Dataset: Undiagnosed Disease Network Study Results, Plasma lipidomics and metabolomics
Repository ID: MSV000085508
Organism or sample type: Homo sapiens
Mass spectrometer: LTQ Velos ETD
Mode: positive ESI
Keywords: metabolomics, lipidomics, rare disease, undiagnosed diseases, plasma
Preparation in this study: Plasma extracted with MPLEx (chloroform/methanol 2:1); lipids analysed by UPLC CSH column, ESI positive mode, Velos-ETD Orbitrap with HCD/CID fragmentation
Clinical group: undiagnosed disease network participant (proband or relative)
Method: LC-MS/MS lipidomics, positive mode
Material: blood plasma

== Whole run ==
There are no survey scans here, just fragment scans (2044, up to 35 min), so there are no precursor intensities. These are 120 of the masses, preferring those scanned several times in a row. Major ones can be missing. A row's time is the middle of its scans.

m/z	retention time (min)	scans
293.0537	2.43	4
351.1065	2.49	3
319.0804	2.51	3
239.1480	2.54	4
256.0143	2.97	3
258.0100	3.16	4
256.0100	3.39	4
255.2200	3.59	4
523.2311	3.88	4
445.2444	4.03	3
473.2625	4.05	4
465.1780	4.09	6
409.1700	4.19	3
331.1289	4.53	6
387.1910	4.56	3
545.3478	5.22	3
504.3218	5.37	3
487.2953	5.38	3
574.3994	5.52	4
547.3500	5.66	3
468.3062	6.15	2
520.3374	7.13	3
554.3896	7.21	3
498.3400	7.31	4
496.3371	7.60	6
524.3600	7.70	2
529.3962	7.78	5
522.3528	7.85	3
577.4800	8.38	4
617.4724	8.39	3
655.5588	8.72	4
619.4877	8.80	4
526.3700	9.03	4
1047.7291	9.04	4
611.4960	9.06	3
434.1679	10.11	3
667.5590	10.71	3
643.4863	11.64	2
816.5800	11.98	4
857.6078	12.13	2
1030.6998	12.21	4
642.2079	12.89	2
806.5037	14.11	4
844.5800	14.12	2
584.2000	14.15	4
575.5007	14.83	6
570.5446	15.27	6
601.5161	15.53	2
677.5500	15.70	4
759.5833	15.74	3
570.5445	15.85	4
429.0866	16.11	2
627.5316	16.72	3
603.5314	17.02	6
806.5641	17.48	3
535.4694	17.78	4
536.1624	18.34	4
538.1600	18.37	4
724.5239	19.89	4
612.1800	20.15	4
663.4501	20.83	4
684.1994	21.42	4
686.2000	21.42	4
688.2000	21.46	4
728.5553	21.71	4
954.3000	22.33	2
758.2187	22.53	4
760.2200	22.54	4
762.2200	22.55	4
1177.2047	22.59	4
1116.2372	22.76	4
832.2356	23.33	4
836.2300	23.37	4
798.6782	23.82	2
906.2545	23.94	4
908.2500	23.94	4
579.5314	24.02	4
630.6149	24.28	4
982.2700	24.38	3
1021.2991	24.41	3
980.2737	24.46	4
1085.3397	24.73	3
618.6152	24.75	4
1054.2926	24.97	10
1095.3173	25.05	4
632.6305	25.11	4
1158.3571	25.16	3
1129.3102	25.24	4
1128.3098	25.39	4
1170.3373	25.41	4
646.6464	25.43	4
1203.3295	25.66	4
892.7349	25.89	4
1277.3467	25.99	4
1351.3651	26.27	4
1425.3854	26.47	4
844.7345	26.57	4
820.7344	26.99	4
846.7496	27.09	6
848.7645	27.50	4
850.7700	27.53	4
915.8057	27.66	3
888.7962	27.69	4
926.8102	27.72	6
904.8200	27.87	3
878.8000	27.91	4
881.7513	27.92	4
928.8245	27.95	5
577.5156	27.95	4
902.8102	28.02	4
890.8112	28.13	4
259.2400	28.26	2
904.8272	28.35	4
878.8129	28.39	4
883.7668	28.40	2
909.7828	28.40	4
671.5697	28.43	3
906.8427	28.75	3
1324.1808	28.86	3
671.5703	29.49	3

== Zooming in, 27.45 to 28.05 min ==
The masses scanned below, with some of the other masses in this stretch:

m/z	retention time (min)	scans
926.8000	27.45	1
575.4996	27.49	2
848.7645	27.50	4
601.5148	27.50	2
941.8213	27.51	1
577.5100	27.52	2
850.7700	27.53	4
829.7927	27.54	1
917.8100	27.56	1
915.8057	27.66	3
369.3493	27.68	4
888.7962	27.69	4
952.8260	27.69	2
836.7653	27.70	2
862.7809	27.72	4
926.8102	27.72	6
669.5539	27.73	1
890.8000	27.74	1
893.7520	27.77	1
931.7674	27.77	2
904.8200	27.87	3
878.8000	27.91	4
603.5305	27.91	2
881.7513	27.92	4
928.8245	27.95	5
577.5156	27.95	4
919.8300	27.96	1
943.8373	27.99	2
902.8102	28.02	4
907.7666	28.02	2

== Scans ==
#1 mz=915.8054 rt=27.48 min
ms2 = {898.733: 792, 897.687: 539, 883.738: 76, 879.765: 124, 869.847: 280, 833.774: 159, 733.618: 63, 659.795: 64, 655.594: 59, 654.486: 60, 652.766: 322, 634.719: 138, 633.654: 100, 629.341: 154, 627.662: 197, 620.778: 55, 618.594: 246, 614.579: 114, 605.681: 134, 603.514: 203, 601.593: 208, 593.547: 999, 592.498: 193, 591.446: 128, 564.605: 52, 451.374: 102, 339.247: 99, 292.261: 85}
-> Ion formula probably C57H107N2O6+. This ion alone may not settle the call.

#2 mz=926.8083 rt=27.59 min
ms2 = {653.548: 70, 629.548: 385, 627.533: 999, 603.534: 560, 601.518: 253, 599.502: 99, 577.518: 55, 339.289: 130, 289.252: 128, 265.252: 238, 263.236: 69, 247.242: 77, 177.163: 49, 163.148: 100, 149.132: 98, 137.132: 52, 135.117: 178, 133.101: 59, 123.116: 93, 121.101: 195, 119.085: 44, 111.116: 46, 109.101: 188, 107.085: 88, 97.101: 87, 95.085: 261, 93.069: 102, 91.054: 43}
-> Level 3: TG 56:5 | C59H104O6 | [M+NH4]+.

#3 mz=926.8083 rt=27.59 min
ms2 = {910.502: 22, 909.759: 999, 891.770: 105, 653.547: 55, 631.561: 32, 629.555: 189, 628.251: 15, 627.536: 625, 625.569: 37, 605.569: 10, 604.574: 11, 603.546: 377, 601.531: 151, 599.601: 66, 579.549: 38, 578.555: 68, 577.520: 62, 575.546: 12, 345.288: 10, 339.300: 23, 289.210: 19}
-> [M+NH4]+ of TG 56:5, C59H104O6 (rule-based lipid annotation).

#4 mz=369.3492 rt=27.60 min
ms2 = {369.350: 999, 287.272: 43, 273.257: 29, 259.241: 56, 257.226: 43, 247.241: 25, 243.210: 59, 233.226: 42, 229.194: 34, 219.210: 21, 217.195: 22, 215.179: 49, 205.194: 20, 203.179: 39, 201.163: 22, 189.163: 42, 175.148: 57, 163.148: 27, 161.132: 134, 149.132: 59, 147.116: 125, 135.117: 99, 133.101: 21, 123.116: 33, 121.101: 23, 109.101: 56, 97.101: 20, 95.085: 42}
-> Ion formula C27H45+; adduct and structure open. (p = 1.00) Likely class: Steroids and steroid derivatives.

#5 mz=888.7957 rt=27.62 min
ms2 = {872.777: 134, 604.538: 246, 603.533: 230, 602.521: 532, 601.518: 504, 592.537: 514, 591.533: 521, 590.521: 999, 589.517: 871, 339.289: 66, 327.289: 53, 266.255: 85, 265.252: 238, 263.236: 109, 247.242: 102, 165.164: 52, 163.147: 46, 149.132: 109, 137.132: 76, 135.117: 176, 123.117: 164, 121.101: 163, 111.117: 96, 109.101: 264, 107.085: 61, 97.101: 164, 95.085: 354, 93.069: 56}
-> Level 3: TG 53:3 | C56H102O6 | [M+NH4]+.

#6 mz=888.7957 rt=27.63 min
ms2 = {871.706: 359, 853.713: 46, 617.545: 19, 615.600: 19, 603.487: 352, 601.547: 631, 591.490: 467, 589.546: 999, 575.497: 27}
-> Ion formula C56H106NO6+; adduct and structure open. A better scan would help confirm this.

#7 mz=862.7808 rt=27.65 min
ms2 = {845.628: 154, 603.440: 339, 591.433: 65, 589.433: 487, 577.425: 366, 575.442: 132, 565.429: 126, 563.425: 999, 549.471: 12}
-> Ion formula probably C54H104NO6+. A better scan would help confirm this. Some main peaks are unassigned, so the spectrum may be mixed.

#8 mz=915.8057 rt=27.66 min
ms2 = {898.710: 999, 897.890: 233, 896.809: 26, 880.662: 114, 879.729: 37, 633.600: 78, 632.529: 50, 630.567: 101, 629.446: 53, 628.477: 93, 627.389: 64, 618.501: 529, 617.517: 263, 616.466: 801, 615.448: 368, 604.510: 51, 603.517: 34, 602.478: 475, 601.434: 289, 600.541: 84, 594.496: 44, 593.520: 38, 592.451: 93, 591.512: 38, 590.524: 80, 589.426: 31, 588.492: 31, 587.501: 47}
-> Ion formula probably C57H107N2O6+. This ion alone may not settle the call.

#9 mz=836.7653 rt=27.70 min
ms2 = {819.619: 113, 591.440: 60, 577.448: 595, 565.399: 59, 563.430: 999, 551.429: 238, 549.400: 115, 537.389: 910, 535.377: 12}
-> Ion formula probably C52H102NO6+. Some main peaks are unassigned, so the spectrum may be mixed.

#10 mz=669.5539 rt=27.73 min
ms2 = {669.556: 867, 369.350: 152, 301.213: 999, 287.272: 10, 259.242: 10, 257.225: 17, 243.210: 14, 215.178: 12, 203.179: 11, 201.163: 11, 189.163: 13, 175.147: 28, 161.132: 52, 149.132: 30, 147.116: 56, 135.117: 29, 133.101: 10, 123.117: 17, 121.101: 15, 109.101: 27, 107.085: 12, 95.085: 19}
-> Tentatively the lipid CE 18:3 (C45H74O2, [M+Na]+). (p = 0.55)

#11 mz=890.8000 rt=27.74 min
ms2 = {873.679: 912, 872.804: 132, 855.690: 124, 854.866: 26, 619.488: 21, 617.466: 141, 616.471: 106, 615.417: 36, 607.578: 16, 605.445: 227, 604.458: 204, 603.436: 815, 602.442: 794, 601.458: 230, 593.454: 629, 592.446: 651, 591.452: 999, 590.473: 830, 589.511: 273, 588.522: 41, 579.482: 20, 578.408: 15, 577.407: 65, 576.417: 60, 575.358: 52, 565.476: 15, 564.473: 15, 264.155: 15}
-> Ion formula probably C56H106NO6+. What was isolated is the M+2 isotope of that ion.

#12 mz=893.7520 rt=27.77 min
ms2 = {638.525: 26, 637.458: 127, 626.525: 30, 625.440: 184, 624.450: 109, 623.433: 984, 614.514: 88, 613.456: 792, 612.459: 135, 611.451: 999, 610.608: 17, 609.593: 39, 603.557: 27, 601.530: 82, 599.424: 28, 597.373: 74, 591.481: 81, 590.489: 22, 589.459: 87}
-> Comes out with scan 5, and the two masses fit one molecule, C56H102O6, as [M+NH4]+ there and [M+Na]+ here. The ion is then C56H102NaO6+.

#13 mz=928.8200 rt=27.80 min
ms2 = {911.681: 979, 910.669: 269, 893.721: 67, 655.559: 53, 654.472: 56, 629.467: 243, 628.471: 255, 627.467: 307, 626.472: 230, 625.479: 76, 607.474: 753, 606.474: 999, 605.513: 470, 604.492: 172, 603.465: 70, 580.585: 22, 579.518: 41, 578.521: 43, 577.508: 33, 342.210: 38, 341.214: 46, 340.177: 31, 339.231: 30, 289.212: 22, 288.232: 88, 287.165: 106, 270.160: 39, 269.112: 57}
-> Ion formula C59H108NO6+; adduct and structure open. What was isolated is the M+2 isotope of that ion.

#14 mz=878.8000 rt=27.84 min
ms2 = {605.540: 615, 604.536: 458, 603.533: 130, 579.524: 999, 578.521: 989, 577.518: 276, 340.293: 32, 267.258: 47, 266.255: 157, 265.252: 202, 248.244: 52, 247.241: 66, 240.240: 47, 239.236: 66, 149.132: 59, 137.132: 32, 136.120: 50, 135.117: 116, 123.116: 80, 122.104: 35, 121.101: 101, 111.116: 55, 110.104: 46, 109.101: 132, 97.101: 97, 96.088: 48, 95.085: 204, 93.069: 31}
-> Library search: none. No formula scored well. Small ions: 135.117 C10H15+, 121.101 C9H13+, 109.101 C8H13+, 97.101 C7H13+, 95.085 C7H11+.

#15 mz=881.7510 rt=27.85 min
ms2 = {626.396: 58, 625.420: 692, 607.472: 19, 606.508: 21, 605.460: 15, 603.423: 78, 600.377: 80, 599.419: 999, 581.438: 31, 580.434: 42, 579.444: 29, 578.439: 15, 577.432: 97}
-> Ion formula C55H102NaO6+; adduct and structure open. A better scan would help confirm this. Some main peaks are unassigned, so the spectrum may be mixed.

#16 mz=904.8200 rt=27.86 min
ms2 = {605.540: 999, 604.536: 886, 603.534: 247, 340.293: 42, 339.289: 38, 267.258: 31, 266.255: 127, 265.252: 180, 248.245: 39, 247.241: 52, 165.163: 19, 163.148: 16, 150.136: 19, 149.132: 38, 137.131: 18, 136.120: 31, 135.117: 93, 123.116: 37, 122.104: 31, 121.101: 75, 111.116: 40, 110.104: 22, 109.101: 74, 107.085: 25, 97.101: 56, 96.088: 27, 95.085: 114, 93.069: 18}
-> Ion formula C57H108NO6+; adduct and structure open. What was isolated is the M+2 isotope of that ion.

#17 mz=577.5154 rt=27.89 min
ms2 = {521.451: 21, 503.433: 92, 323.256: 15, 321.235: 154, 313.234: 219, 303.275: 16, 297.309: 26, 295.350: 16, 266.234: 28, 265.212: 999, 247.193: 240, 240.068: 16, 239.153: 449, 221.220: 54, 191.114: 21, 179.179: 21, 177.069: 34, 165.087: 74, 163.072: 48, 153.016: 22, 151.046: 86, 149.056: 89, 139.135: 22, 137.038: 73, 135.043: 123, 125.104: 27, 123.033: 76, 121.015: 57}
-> Ion formula probably C37H69O4+. A better scan would help confirm this. Some main peaks are unassigned, so the spectrum may be mixed.

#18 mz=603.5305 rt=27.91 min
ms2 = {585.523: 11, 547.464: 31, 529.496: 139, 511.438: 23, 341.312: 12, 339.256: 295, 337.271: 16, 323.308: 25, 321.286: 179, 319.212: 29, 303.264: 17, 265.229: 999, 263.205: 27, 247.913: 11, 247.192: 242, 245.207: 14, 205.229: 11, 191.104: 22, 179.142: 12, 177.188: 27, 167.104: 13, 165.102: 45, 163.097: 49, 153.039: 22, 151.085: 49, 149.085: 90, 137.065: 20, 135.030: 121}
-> Ion formula C39H71O4+; adduct and structure open. A better scan would help confirm this.

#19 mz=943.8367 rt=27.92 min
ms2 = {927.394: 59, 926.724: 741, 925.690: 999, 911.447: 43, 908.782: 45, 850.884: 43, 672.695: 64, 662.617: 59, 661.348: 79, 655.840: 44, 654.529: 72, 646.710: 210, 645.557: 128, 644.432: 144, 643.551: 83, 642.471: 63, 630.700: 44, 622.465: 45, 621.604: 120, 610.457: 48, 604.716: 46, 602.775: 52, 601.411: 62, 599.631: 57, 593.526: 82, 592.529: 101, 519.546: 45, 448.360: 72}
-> Ion formula probably C59H111N2O6+. This ion alone may not settle the call. Some main peaks are unassigned, so the spectrum may be mixed.

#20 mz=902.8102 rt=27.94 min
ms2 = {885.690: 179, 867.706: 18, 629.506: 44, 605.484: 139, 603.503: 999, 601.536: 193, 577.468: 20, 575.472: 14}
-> Ion formula C57H108NO6+; adduct and structure open. A better scan would help confirm this.

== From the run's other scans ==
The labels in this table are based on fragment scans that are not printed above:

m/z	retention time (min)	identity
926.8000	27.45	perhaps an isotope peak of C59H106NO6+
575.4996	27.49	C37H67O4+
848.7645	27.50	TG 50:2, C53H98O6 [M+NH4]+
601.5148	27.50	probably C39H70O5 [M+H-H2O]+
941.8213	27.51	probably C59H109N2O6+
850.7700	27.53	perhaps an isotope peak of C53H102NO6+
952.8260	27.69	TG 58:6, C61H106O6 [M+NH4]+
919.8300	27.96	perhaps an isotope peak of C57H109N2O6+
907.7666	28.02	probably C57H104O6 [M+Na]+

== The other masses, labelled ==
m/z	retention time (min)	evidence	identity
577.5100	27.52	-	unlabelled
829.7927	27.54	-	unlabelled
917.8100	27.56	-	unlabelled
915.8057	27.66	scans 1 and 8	tentatively C57H107N2O6+
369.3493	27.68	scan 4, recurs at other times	C27H45+ (perhaps background, or a peak's tail)
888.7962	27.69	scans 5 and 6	TG 53:3, C56H102O6 [M+NH4]+
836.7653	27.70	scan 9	tentatively C52H102NO6+ (the spectrum may be mixed)
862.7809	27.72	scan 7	tentatively C54H104NO6+ (the spectrum may be mixed)
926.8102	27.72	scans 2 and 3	TG 56:5, C59H104O6 [M+NH4]+
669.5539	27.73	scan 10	tentatively CE 18:3, C45H74O2 [M+Na]+
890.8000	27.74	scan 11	perhaps an isotope peak of C56H106NO6+
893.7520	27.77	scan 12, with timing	probably [M+Na]+ of the molecule that gives 888.7962 (TG 53:3)
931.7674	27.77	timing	probably [M+Na]+ of the molecule that gives 926.8102 (TG 56:5)
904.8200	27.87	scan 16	perhaps an isotope peak of C57H108NO6+
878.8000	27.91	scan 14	unlabelled
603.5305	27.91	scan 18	probably C39H71O4+
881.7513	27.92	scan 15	probably C55H102NaO6+ (the spectrum may be mixed)
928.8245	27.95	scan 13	perhaps an isotope peak of C59H108NO6+
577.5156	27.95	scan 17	tentatively C37H69O4+ (the spectrum may be mixed)
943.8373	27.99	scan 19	tentatively C59H111N2O6+ (the spectrum may be mixed)
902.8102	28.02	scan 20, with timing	probably [M+NH4]+ of the molecule that gives 907.7666 (C57H104O6)

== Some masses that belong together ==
- At 27.69 min, 2 masses probably come from one molecule, TG 53:3 (C56H102O6): 888.7962 [M+NH4]+ and 893.7520 [M+Na]+.
- At 27.72 min, 2 masses probably come from one molecule, TG 56:5 (C59H104O6): 926.8102 [M+NH4]+ and 931.7674 [M+Na]+.
- At 28.02 min, 2 masses probably come from one molecule, C57H104O6: 907.7666 [M+Na]+ and 902.8102 [M+NH4]+.